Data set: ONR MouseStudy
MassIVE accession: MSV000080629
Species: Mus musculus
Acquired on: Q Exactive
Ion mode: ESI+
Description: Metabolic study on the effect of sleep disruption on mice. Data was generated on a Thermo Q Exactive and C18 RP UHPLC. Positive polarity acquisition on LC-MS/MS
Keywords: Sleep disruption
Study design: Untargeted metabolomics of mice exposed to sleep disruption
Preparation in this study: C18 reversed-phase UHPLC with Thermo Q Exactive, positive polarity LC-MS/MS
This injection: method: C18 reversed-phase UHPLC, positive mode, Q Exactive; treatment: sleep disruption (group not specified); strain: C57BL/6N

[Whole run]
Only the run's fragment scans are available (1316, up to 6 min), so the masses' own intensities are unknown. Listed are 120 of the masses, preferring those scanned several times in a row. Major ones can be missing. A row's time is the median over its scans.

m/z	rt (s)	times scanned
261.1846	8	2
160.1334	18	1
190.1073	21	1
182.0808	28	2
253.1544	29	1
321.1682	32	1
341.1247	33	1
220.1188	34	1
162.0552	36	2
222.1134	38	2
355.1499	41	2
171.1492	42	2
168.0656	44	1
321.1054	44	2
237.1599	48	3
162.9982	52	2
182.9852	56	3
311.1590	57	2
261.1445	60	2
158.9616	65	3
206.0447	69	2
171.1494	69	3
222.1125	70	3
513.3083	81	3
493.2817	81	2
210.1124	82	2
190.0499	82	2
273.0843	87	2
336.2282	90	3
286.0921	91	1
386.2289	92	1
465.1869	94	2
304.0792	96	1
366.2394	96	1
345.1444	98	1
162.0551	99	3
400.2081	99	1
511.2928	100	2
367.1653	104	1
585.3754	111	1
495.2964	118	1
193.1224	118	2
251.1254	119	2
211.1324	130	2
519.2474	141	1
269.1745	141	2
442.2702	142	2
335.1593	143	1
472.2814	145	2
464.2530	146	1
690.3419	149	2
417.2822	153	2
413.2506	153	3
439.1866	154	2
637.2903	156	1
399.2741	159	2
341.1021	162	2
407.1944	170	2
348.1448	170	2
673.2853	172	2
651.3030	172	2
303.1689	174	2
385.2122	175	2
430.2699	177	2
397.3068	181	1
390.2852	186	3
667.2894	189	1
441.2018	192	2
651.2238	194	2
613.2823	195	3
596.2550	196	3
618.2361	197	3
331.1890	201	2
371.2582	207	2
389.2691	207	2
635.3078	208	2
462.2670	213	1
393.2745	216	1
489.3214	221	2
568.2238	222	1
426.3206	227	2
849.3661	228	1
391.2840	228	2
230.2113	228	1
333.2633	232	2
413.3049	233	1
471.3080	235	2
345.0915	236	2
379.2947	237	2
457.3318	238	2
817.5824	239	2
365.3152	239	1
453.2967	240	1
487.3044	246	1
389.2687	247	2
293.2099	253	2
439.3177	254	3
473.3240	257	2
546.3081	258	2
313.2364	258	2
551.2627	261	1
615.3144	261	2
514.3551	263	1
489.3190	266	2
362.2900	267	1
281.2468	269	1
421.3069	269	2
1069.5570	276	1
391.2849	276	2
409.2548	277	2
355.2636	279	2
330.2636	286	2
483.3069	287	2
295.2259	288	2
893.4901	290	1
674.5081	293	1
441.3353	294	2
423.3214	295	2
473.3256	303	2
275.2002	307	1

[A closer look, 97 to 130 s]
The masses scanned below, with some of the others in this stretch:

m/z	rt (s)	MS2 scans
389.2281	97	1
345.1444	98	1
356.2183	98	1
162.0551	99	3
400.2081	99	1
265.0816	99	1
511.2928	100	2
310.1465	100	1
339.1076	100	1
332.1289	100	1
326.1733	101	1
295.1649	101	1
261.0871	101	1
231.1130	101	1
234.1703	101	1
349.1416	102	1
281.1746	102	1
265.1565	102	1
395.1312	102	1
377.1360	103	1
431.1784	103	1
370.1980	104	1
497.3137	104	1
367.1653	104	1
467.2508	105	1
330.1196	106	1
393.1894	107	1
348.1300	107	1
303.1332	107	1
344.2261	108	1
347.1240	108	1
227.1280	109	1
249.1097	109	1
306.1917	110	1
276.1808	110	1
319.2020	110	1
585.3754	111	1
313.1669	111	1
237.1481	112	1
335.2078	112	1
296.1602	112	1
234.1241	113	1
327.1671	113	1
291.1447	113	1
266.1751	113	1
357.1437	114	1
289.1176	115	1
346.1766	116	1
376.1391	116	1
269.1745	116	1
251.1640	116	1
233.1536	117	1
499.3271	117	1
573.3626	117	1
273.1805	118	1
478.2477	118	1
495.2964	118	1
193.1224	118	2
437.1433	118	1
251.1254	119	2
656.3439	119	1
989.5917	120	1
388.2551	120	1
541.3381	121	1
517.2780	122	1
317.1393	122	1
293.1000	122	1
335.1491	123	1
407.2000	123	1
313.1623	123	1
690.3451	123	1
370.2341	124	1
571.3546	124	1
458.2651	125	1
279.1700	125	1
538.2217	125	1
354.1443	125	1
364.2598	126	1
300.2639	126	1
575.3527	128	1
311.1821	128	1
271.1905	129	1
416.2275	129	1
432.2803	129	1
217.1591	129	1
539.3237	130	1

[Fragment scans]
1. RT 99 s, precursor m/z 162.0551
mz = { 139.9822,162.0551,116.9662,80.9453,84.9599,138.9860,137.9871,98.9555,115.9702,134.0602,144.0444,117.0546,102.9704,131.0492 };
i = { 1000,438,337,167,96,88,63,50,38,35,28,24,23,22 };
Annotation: Reads as magnesium adduct ion (MgC3H12N3OS+).

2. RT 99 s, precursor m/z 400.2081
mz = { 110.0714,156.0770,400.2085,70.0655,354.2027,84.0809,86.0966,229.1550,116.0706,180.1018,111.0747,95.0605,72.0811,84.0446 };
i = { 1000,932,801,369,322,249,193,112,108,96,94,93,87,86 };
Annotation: Ion formula probably C18H30N3O7+. This ion alone may not settle the call.
Peak formulas, by exact mass: 70.0655: C4H8N+; 72.0811: C4H10N+; 84.0446: C4H6NO+; 84.0809: C5H10N+; 86.0966: C5H12N+; 95.0605: C5H7N2+; 110.0714: C5H8N3+; 116.0706: C5H10NO2+; 156.0770: C6H10N3O2+; 180.1018: C10H14NO2+; 229.1550: C11H21N2O3+ (loss of C7H9NO4); 354.2027: C17H28N3O5+ (loss of CH2O2); 400.2085: precursor

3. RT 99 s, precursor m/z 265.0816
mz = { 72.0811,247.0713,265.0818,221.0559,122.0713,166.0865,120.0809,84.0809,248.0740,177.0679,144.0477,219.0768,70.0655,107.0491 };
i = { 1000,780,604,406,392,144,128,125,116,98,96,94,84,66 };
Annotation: Ion formula probably C12H13N2O5+.

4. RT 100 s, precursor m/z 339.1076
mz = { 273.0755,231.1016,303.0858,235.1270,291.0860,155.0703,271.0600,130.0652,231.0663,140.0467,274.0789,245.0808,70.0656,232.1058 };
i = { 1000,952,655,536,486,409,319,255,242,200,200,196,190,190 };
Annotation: Neutral losses: 2 H2O to 303.0858. Small ions: 130.0652 C9H8N+, 70.0656 C4H8N+. Often a marker: 130.0652 (indole methylene), 70.0656 (proline immonium); isomers are possible.

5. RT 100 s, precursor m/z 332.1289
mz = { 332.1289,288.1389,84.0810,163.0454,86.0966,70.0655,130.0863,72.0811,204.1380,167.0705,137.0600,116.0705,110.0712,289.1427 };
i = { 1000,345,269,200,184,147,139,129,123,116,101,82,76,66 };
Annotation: Neutral losses: CO2 to 288.1389. Small ions: 130.0863 C6H12NO2+, 116.0705 C5H10NO2+, 110.0712 C5H8N3+, 86.0966 C5H12N+, 84.0810 C5H10N+, 72.0811 C4H10N+, 70.0655 C4H8N+. Often a marker: 110.0712 (histidine immonium), 86.0966 (leucine or isoleucine immonium), 84.0810 (lysine or pipecolate immonium); isomers are possible.

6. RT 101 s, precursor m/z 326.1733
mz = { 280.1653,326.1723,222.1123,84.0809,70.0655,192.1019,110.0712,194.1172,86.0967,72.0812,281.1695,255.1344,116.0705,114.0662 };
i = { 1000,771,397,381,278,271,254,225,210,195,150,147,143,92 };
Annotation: Ion C15H24N3O5+, likely [M+H]+ of C15H23N3O5; structure open.
Peak formulas, by exact mass: 70.0655: C4H8N+; 72.0812: C4H10N+; 84.0809: C5H10N+; 86.0967: C5H12N+; 110.0712: C5H8N3+; 114.0662: C4H8N3O+; 116.0705: C5H10NO2+; 192.1019: C11H14NO2+ (loss of C4H10N2O3); 194.1172: C11H16NO2+ (loss of C4H8N2O3); 222.1123: C12H16NO3+ (loss of C3H8N2O2); 255.1344: C12H19N2O4+ (loss of C3H5NO); 280.1653: C14H22N3O3+ (loss of CH2O2); 326.1723: precursor

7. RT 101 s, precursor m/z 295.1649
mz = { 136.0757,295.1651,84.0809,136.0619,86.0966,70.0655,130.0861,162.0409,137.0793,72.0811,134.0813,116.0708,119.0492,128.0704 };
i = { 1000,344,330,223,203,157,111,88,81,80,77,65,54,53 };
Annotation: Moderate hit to H-Tyr-Leu-OH, CC(C)CC(NC(=O)C(N)Cc1ccc(O)cc1)C(=O)O; C15H22N2O4 as [M+H]+. The formula is firmer than the structure. The spectrum does not separate it from H-Tyr-Ile-OH (CCC(C)C(NC(=O)C(N)Cc1ccc(O)cc1)C(=O)O).
Peak formulas, by exact mass: 70.0655: C4H8N+; 72.0811: C4H10N+; 84.0809: C5H10N+; 86.0966: C5H12N+; 119.0492: C8H7O+ (loss of C7H16N2O3); 130.0861: C6H12NO2+ (loss of C9H11NO2); 136.0757: C8H10NO+ (loss of C7H13NO3); 295.1651: precursor

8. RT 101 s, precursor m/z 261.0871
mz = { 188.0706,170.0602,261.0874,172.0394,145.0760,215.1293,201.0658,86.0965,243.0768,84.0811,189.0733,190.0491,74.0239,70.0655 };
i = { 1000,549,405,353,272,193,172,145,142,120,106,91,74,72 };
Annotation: Ion C13H13N2O4+, likely [M+H]+ of C13H12N2O4; structure open.
Peak formulas, by exact mass: 70.0655: C4H8N+ (loss of C9H5NO4); 74.0239: C2H4NO2+ (loss of C11H9NO2); 145.0760: C9H9N2+ (loss of C4H4O4); 170.0602: C11H8NO+ (loss of C2H5NO3); 172.0394: C10H6NO2+ (loss of C3H7NO2); 188.0706: C11H10NO2+ (loss of C2H3NO2); 190.0491: C10H8NO3+ (loss of C3H5NO); 201.0658: C11H9N2O2+ (loss of C2H4O2); 243.0768: C13H11N2O3+ (loss of H2O); 261.0874: precursor

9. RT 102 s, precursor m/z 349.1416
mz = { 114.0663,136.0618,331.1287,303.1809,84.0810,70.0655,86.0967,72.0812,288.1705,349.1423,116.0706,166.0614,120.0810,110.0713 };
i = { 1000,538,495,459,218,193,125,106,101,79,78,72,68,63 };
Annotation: Small ions: 120.0810 C8H10N+, 116.0706 C5H10NO2+, 86.0967 C5H12N+, 84.0810 C5H10N+, 72.0812 C4H10N+, 70.0655 C4H8N+. Often a marker: 84.0810 (lysine or pipecolate immonium), 70.0655 (proline immonium); isomers are possible.

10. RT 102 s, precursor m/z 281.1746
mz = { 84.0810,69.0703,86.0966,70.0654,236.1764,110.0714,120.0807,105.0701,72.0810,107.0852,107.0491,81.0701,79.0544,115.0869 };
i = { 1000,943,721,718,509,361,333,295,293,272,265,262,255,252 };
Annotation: Small ions: 120.0807 C8H10N+, 115.0869 C5H11N2O+, 107.0852 C8H11+, 105.0701 C8H9+, 86.0966 C5H12N+, 84.0810 C5H10N+, 81.0701 C6H9+, 79.0544 C6H7+, 72.0810 C4H10N+, 70.0654 C4H8N+, 69.0703 C5H9+. Often a marker: 120.0807 (phenylalanine immonium), 86.0966 (leucine or isoleucine immonium), 84.0810 (lysine or pipecolate immonium); isomers are possible.

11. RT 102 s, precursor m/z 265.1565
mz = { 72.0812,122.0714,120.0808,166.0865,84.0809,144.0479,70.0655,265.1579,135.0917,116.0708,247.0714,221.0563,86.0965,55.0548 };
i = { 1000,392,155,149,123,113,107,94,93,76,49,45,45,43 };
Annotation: Likely Valylphenylalanine, CC(C)C(N)C(=O)NC(Cc1ccccc1)C(=O)O or a close isomer (C14H20N2O3, [M+H]+). Class: Carboxylic acids and derivatives.
Peak formulas, by exact mass: 55.0548: C4H7+; 70.0655: C4H8N+ (loss of C10H13NO3); 72.0812: C4H10N+ (loss of C10H11NO3); 84.0809: C5H10N+ (loss of C9H11NO3); 86.0965: C5H12N+ (loss of C9H9NO3); 116.0708: C5H10NO2+ (loss of C9H11NO); 120.0808: C8H10N+ (loss of C6H11NO3); 135.0917: C8H11N2+ (loss of C6H10O3); 166.0865: C9H12NO2+ (loss of C5H9NO)

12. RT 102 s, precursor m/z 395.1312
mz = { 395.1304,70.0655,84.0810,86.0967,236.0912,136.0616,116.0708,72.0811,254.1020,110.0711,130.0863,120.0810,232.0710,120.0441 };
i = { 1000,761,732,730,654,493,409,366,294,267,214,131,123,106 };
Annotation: Small ions: 120.0810 C8H10N+, 116.0708 C5H10NO2+, 110.0711 C5H8N3+, 86.0967 C5H12N+, 84.0810 C5H10N+, 72.0811 C4H10N+, 70.0655 C4H8N+. Often a marker: 120.0810 (phenylalanine immonium), 110.0711 (histidine immonium), 86.0967 (leucine or isoleucine immonium); isomers are possible. Candidate ion formulas, none certain: C15H19N6O7+, score 0.17.

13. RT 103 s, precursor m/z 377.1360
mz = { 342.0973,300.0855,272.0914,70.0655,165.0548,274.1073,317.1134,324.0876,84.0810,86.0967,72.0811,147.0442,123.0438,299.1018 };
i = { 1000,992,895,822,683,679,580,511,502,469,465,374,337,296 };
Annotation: Small ions: 86.0967 C5H12N+, 84.0810 C5H10N+, 72.0811 C4H10N+, 70.0655 C4H8N+. Often a marker: 86.0967 (leucine or isoleucine immonium), 84.0810 (lysine or pipecolate immonium), 70.0655 (proline immonium); isomers are possible. Candidate ion formulas, none certain: C18H21N2O7+, score 0.16.

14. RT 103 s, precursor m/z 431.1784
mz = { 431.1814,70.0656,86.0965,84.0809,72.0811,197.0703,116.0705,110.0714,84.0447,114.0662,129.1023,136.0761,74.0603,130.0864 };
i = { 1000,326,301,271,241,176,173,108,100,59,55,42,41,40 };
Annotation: Ion formula probably C20H28N2NaO7+. This ion alone may not settle the call.
Peak formulas, by exact mass: 70.0656: C4H8N+; 72.0811: C4H10N+; 74.0603: C3H8NO+; 84.0447: C4H6NO+; 84.0809: C5H10N+; 86.0965: C5H12N+; 116.0705: C5H10NO2+; 129.1023: C6H13N2O+; 130.0864: C6H12NO2+; 136.0761: C8H10NO+; 197.0703: C12H9N2O+; 431.1814: precursor

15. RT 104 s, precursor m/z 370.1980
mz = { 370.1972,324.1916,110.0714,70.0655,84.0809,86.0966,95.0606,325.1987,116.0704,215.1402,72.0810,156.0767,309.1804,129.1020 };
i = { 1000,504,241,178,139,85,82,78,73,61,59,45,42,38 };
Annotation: Ion C17H28N3O6+, likely [M+H]+ of C17H27N3O6; structure open. A better scan would help confirm this.
Structure candidates for C17H27N3O6 [M+H]+, most likely first: O=C(O)CCCCCCCCC(O)C(=O)NC(Cc1cnc[nH]1)C(=O)O (in silico), p=6%; O=C(O)CCCCCCCC(O)CC(=O)NC(Cc1cnc[nH]1)C(=O)O (in silico), p=4%; none of these, p=90%
Peak formulas, by exact mass: 70.0655: C4H8N+; 72.0810: C4H10N+; 84.0809: C5H10N+; 86.0966: C5H12N+; 95.0606: C5H7N2+; 110.0714: C5H8N3+; 116.0704: C5H10NO2+; 129.1020: C6H13N2O+; 156.0767: C6H10N3O2+; 215.1402: C10H19N2O3+ (loss of C7H9NO3); 309.1804: C16H25N2O4+ (loss of CH3NO2); 324.1916: C16H26N3O4+ (loss of CH2O2); 325.1987: C16H27N3O4+•; 370.1972: precursor

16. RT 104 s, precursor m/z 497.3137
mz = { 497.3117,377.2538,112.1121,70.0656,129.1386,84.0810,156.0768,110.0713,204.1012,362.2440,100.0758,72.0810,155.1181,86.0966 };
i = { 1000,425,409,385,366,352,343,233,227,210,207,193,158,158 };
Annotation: Ion C28H41N4O4+, likely [M+H]+ of C28H40N4O4; structure open.
Structure candidates for C28H40N4O4 [M+H]+, most likely first: O=C1CC(c2ccc(O)cc2)NCCCNCCCCN(C(=O)CCc2ccc(O)cc2)CCCN1 (in silico), p=20%; none of these, p=80%
Peak formulas, by exact mass: 70.0656: C4H8N+; 72.0810: C4H10N+; 84.0810: C5H10N+; 86.0966: C5H12N+; 100.0758: C5H10NO+; 110.0713: C5H8N3+; 112.1121: C7H14N+; 129.1386: C7H17N2+; 155.1181: C8H15N2O+; 156.0768: C6H10N3O2+; 204.1012: C12H14NO2+; 362.2440: C20H32N3O3+ (loss of C8H9NO); 377.2538: C20H33N4O3+ (loss of C8H8O); 497.3117: precursor

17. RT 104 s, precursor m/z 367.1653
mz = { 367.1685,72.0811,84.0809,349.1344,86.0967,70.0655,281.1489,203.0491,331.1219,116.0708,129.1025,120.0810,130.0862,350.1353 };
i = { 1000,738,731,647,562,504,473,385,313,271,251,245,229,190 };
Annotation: Small ions: 129.1025 C6H13N2O+, 120.0810 C8H10N+, 116.0708 C5H10NO2+, 86.0967 C5H12N+, 84.0809 C5H10N+, 72.0811 C4H10N+, 70.0655 C4H8N+. Often a marker: 120.0810 (phenylalanine immonium), 86.0967 (leucine or isoleucine immonium), 84.0809 (lysine or pipecolate immonium); isomers are possible.

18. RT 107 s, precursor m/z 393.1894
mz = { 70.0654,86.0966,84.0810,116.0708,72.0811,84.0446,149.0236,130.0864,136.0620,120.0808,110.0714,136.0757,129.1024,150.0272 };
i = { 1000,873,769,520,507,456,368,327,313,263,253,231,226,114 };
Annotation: Small ions: 130.0864 C6H12NO2+, 129.1024 C6H13N2O+, 120.0808 C8H10N+, 116.0708 C5H10NO2+, 86.0966 C5H12N+, 84.0810 C5H10N+, 84.0446 C4H6NO+, 72.0811 C4H10N+, 70.0654 C4H8N+. Often a marker: 120.0808 (phenylalanine immonium), 86.0966 (leucine or isoleucine immonium), 84.0810 (lysine or pipecolate immonium); isomers are possible.

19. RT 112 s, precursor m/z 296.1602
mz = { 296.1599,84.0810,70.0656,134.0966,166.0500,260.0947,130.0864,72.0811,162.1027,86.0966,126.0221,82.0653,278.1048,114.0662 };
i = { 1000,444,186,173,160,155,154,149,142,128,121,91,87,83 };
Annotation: Ion formula C14H22N3O4+; adduct and structure open.
Structure candidates for C14H18N2O4 [M+NH4]+, most likely first: tyrosyl-proline, NC(Cc1ccc(O)cc1)C(=O)N1CCCC1C(=O)O, p=14%; prolyltyrosine, O=C(O)C(Cc1ccc(O)cc1)NC(=O)C1CCCN1, p=5%; none of these, p=81%
Peak formulas, by exact mass: 70.0656: C4H8N+; 72.0811: C4H10N+; 82.0653: C5H8N+; 84.0810: C5H10N+; 86.0966: C5H12N+; 114.0662: C4H8N3O+ (loss of C10H14O3); 130.0864: C6H12NO2+ (loss of C8H10N2O2); 134.0966: C9H12N+ (loss of C5H10N2O4); 162.1027: C9H12N3+ (loss of C5H10O4); 166.0500: C8H8NO3+ (loss of C6H14N2O); 296.1599: precursor

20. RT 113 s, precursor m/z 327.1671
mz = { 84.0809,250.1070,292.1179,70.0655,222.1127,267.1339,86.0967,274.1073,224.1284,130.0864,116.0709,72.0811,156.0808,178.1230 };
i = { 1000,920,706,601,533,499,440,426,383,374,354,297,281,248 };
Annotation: Small ions: 156.0808 C11H10N+, 130.0864 C6H12NO2+, 116.0709 C5H10NO2+, 86.0967 C5H12N+, 84.0809 C5H10N+, 72.0811 C4H10N+, 70.0655 C4H8N+. Often a marker: 86.0967 (leucine or isoleucine immonium), 84.0809 (lysine or pipecolate immonium), 70.0655 (proline immonium); isomers are possible.

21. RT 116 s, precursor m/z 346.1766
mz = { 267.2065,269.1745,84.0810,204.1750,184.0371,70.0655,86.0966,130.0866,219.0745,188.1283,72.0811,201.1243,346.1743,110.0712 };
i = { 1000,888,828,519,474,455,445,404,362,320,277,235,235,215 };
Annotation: Small ions: 130.0866 C6H12NO2+, 110.0712 C5H8N3+, 86.0966 C5H12N+, 84.0810 C5H10N+, 72.0811 C4H10N+, 70.0655 C4H8N+. Often a marker: 110.0712 (histidine immonium), 86.0966 (leucine or isoleucine immonium), 84.0810 (lysine or pipecolate immonium); isomers are possible.

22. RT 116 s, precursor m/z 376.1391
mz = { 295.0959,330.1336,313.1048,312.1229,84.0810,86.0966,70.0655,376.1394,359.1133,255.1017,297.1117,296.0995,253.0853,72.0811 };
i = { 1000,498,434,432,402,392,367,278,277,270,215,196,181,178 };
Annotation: Ion formula C19H22NO7+; adduct and structure open.
Peak formulas, by exact mass: 70.0655: C4H8N+; 72.0811: C4H10N+; 84.0810: C5H10N+; 86.0966: C5H12N+; 253.0853: C16H13O3+ (loss of C3H9NO4); 255.1017: C16H15O3+ (loss of C3H7NO4); 295.0959: C18H15O4+; 297.1117: C18H17O4+ (loss of CH5NO3); 312.1229: C18H18NO4+ (loss of CH2O2 + H2O); 330.1336: C18H20NO5+ (loss of CH2O2); 359.1133: C19H19O7+ (loss of NH3); 376.1394: precursor

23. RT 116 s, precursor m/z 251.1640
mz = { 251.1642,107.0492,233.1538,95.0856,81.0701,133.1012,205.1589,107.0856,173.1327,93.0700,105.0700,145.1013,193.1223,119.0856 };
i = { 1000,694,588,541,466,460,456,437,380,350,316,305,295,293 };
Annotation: Level 3: related to the [M+H-H2O]+ ion of 5-hydroxyculmorin, CC1(C)C(O)CCC2(C)C3C(O)CC2(C)C(O)C31, with +O -H2 (+13.9793 Da). That gives C15H23O3+. Treat the relationship as a lead only.
Peak formulas, by exact mass: 81.0701: C6H9+ (loss of C9H14O3); 93.0700: C7H9+ (loss of C8H14O3); 95.0856: C7H11+ (loss of C8H12O3); 105.0700: C8H9+ (loss of C7H14O3); 107.0492: C7H7O+ (loss of C8H16O2); 107.0856: C8H11+ (loss of C7H12O3); 119.0856: C9H11+ (loss of C6H12O3); 133.1012: C10H13+ (loss of C5H10O3); 145.1013: C11H13+ (loss of C4H10O3); 173.1327: C13H17+ (loss of C2H6O3); 205.1589: C14H21O+ (loss of CH2O2); 233.1538: C15H21O2+ (loss of H2O); 251.1642: precursor

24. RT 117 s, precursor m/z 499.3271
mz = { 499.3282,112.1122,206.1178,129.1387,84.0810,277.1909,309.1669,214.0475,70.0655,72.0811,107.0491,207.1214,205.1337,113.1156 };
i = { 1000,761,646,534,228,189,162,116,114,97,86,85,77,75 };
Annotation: Tentatively O=C(CCc1ccccc1O)NCCCNCCCCNCCCNC(=O)CCc1ccccc1O or a related isomer (C28H42N4O4, [M+H]+). Class: Phenols.
Structure candidates for C28H42N4O4 [M+H]+, most likely first: O=C(CCc1ccccc1O)NCCCNCCCCNCCCNC(=O)CCc1ccccc1O, p=17%; NCCCNCCCCN(CCCNC(=O)CCc1ccc(O)cc1)C(=O)CCc1ccc(O)cc1 (in silico), p=7%; O=C(CCc1ccc(O)cc1)NCCCNCCCCNCCCNC(=O)CCc1ccc(O)cc1, p=4%; none of these, p=72%
Peak formulas, by exact mass: 70.0655: C4H8N+; 72.0811: C4H10N+; 84.0810: C5H10N+; 107.0491: C7H7O+; 112.1122: C7H14N+; 129.1387: C7H17N2+; 205.1337: C12H17N2O+; 206.1178: C12H16NO2+; 214.0475: C10H6N4O2+•; 277.1909: C16H25N2O2+; 309.1669: C15H23N3O4+•; 499.3282: precursor

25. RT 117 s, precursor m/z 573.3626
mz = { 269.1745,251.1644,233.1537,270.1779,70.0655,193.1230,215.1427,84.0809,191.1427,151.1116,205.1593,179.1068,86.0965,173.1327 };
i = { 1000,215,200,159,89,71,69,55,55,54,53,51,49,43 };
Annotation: Ion formula C30H53O10+; adduct and structure open.
Peak formulas, by exact mass: 151.1116: C10H15O+; 173.1327: C13H17+; 179.1068: C11H15O2+; 191.1427: C13H19O+; 193.1230: C12H17O2+; 205.1593: C14H21O+; 215.1427: C15H19O+; 233.1537: C15H21O2+; 251.1644: C15H23O3+; 269.1745: C15H25O4+

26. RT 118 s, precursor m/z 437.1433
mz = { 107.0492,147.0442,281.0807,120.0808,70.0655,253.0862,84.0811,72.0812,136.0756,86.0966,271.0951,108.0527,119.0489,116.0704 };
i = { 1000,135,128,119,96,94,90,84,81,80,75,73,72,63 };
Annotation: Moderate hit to Coatlin A, O=C(c1ccc(O)c(C2OC(CO)C(O)C(O)C2O)c1O)C(O)Cc1ccc(O)cc1; C21H24O10 as [M+H]+. The formula is firmer than the structure. Alternative with the same formula: O=C(Cc1ccc(O)cc1)C(O)c1ccc(O)c(C2OC(CO)C(O)C(O)C2O)c1O.
Peak formulas, by exact mass: 107.0492: C7H7O+; 119.0489: C8H7O+; 147.0442: C9H7O2+; 253.0862: C16H13O3+ (loss of C5H12O7); 271.0951: C16H15O4+ (loss of C5H10O6)

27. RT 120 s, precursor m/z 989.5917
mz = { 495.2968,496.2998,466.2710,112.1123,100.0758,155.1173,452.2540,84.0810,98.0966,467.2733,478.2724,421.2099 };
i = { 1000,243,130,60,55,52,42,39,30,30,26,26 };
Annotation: Ion formula probably C56H77N8O8+.
Peak formulas, by exact mass: 100.0758: C5H10NO+; 112.1123: C7H14N+; 155.1173: C8H15N2O+

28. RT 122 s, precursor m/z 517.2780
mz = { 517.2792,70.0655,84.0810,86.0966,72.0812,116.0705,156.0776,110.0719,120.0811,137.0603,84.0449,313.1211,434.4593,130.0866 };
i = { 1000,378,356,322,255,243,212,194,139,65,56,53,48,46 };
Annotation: Ion C28H38N4NaO4+, likely [M+Na]+ of C28H38N4O4; structure open. This ion alone may not settle the call.
Peak formulas, by exact mass: 70.0655: C4H8N+; 72.0812: C4H10N+; 84.0449: C4H6NO+; 84.0810: C5H10N+; 86.0966: C5H12N+; 110.0719: C5H8N3+; 116.0705: C5H10NO2+; 120.0811: C8H10N+; 130.0866: C6H12NO2+; 137.0603: C8H9O2+; 313.1211: C20H18NaO2+; 517.2792: precursor

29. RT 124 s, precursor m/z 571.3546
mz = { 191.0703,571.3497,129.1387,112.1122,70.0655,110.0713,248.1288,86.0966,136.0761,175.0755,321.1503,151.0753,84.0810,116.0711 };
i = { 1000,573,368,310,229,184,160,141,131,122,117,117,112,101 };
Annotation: Small ions: 136.0761 C8H10NO+, 129.1387 C7H17N2+, 116.0711 C5H10NO2+, 112.1122 C7H14N+, 110.0713 C5H8N3+, 86.0966 C5H12N+, 84.0810 C5H10N+, 70.0655 C4H8N+. Often a marker: 110.0713 (histidine immonium), 70.0655 (proline immonium); isomers are possible.

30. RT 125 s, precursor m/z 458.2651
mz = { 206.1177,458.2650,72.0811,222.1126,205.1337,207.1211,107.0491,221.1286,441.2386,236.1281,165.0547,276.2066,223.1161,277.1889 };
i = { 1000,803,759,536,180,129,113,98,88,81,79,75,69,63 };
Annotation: Ion C25H36N3O5+, likely [M+H]+ of C25H35N3O5; structure open.
Structure candidates for C25H35N3O5 [M+H]+, most likely first: NCCCCN(CCCNC(=O)CCc1ccc(O)cc1)C(=O)CCc1ccc(O)c(O)c1 (in silico), p=10%; NCCCCN(CCCNC(=O)CCc1ccc(O)c(O)c1)C(=O)CCc1ccc(O)cc1 (in silico), p=6%; none of these, p=84%
Peak formulas, by exact mass: 72.0811: C4H10N+; 107.0491: C7H7O+; 165.0547: C9H9O3+; 205.1337: C12H17N2O+; 206.1177: C12H16NO2+; 221.1286: C12H17N2O2+; 222.1126: C12H16NO3+; 236.1281: C13H18NO3+; 276.2066: C16H26N3O+ (loss of C9H10O4); 441.2386: C25H33N2O5+ (loss of NH3); 458.2650: precursor

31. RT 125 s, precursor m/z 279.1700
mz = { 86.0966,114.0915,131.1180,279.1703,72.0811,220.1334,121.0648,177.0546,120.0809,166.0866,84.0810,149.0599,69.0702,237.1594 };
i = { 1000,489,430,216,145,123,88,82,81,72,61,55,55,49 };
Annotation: Ion C15H23N2O3+, likely [M+H]+ of C15H22N2O3; structure open.
Structure candidates for C15H22N2O3 [M+H]+, most likely first: CC(=O)NCCCCNC(=O)CCc1ccccc1O (in silico), p=13%; CC(=O)NCCCCNC(=O)CCc1ccc(O)cc1 (in silico), p=3%; none of these, p=84%
Peak formulas, by exact mass: 69.0702: C5H9+; 72.0811: C4H10N+; 84.0810: C5H10N+ (loss of C10H13NO3); 86.0966: C5H12N+ (loss of C10H11NO3); 114.0915: C6H12NO+ (loss of C9H11NO2); 120.0809: C8H10N+ (loss of C7H13NO3); 121.0648: C8H9O+ (loss of C7H14N2O2); 131.1180: C6H15N2O+ (loss of C9H8O2); 149.0599: C9H9O2+ (loss of C6H14N2O); 166.0866: C9H12NO2+ (loss of C6H11NO); 177.0546: C10H9O3+ (loss of C5H14N2); 220.1334: C13H18NO2+ (loss of C2H5NO); 237.1594: C13H21N2O2+ (loss of C2H2O); 279.1703: precursor

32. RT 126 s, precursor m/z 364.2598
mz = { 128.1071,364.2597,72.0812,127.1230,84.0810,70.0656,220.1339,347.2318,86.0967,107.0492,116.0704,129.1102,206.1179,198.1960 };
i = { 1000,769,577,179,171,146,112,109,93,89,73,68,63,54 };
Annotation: Ion C20H34N3O3+, likely [M+H]+ of C20H33N3O3; structure open.
Peak formulas, by exact mass: 70.0656: C4H8N+; 72.0812: C4H10N+; 84.0810: C5H10N+; 86.0967: C5H12N+; 107.0492: C7H7O+; 116.0704: C5H10NO2+; 127.1230: C7H15N2+; 128.1071: C7H14NO+; 198.1960: C11H24N3+ (loss of C9H10O3); 206.1179: C12H16NO2+ (loss of C8H18N2O); 220.1339: C13H18NO2+ (loss of C7H16N2O); 347.2318: C20H31N2O3+ (loss of NH3); 364.2597: precursor

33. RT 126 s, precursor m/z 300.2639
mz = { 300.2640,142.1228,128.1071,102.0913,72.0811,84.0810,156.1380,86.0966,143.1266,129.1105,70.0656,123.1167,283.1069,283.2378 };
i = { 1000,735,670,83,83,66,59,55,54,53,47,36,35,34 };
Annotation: Formula only (level 4): C16H33N3O2, [M+H]+.
Peak formulas, by exact mass: 70.0656: C4H8N+; 72.0811: C4H10N+; 84.0810: C5H10N+; 86.0966: C5H12N+; 102.0913: C5H12NO+ (loss of C11H22N2O); 123.1167: C9H15+ (loss of C7H19N3O2); 128.1071: C7H14NO+ (loss of C9H20N2O); 142.1228: C8H16NO+ (loss of C8H18N2O); 156.1380: C9H18NO+ (loss of C7H16N2O); 283.2378: C16H31N2O2+ (loss of NH3); 300.2640: precursor

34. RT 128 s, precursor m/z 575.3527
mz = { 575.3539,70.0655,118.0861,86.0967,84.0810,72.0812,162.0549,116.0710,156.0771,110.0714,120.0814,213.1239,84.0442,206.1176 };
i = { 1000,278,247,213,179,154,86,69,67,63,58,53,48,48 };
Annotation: Small ions: 120.0814 C8H10N+, 118.0861 C5H12NO2+, 116.0710 C5H10NO2+, 86.0967 C5H12N+, 84.0810 C5H10N+, 84.0442 C4H6NO+, 72.0812 C4H10N+, 70.0655 C4H8N+. Often a marker: 120.0814 (phenylalanine immonium), 86.0967 (leucine or isoleucine immonium), 84.0810 (lysine or pipecolate immonium); isomers are possible.

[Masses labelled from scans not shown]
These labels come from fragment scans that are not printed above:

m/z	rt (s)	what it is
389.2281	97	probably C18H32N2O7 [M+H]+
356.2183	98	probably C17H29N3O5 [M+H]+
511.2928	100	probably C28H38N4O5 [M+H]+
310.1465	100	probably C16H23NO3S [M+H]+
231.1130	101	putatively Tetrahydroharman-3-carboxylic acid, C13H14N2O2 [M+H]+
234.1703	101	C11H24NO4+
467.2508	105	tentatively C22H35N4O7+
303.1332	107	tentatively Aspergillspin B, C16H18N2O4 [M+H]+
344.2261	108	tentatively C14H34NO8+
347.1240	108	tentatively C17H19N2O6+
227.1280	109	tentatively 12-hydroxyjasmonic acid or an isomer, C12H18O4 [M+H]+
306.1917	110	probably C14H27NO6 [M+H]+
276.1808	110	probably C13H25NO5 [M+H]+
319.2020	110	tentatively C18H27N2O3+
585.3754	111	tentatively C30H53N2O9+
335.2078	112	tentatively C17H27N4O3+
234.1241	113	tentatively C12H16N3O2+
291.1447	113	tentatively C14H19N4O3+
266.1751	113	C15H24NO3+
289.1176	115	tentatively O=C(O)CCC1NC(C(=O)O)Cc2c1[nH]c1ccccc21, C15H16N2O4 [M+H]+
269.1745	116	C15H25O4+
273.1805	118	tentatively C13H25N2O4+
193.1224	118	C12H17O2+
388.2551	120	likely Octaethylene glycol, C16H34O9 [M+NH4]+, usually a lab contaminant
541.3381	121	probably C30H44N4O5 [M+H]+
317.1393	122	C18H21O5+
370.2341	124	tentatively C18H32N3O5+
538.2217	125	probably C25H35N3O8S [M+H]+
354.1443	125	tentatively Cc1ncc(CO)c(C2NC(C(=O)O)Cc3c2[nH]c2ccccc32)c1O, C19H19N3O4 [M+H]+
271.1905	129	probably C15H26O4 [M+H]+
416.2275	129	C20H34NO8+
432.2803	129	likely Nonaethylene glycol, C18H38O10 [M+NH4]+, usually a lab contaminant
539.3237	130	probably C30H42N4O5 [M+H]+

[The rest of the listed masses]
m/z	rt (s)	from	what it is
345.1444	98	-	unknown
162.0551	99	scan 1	probably a magnesium adduct ion
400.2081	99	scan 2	tentatively C18H30N3O7+
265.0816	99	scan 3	tentatively C12H13N2O5+
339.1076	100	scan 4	unknown
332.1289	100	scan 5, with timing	probably [M+Na]+ of the molecule that gives 310.1465 (C16H23NO3S)
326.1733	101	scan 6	probably C15H23N3O5 [M+H]+
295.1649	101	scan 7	tentatively H-Tyr-Leu-OH or an isomer, C15H22N2O4 [M+H]+
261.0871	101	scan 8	probably C13H12N2O4 [M+H]+
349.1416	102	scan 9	unknown
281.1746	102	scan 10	unknown
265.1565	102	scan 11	likely Valylphenylalanine or an isomer, C14H20N2O3 [M+H]+
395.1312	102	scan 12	unknown
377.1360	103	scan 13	unknown
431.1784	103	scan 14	tentatively C20H28N2NaO7+
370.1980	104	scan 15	probably C17H27N3O6 [M+H]+
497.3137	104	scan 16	probably C28H40N4O4 [M+H]+
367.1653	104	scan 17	unknown
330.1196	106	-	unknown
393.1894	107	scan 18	unknown
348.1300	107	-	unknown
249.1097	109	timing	probably [M+Na]+ of the molecule that gives 227.1280 (tentatively 12-hydroxyjasmonic acid or an isomer)
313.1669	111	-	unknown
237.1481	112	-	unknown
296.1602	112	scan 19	C14H22N3O4+
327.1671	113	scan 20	unknown
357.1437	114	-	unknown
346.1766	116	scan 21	unknown
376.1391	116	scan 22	C19H22NO7+
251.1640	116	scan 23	C15H23O3+
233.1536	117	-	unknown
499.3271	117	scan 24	tentatively O=C(CCc1ccccc1O)NCCCNCCCCNCCCNC(=O)CCc1ccccc1O or an isomer, C28H42N4O4 [M+H]+
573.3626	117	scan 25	C30H53O10+
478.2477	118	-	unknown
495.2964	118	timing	probably [M+H]+ of the molecule that gives 517.2780 (C28H38N4O4)
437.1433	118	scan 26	tentatively Coatlin A or an isomer, C21H24O10 [M+H]+
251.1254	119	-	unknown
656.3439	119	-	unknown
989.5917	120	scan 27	tentatively C56H77N8O8+
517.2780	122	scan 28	probably C28H38N4O4 [M+Na]+
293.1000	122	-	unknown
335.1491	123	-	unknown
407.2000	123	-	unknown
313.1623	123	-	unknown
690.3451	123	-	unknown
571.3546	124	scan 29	unknown
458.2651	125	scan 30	probably C25H35N3O5 [M+H]+
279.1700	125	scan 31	probably C15H22N2O3 [M+H]+
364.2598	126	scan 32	probably C20H33N3O3 [M+H]+
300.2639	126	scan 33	probably C16H33N3O2 [M+H]+
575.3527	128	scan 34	unknown
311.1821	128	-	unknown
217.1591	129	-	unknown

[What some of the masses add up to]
- At 100 s, 2 masses probably come from one molecule, C16H23NO3S: 310.1465 [M+H]+ and 332.1289 [M+Na]+.
- At 109 s, 2 masses probably come from one molecule, tentatively 12-hydroxyjasmonic acid or an isomer (C12H18O4): 227.1280 [M+H]+ and 249.1097 [M+Na]+.
- At 122 s, 2 masses probably come from one molecule, C28H38N4O4: 517.2780 [M+Na]+ and 495.2964 [M+H]+.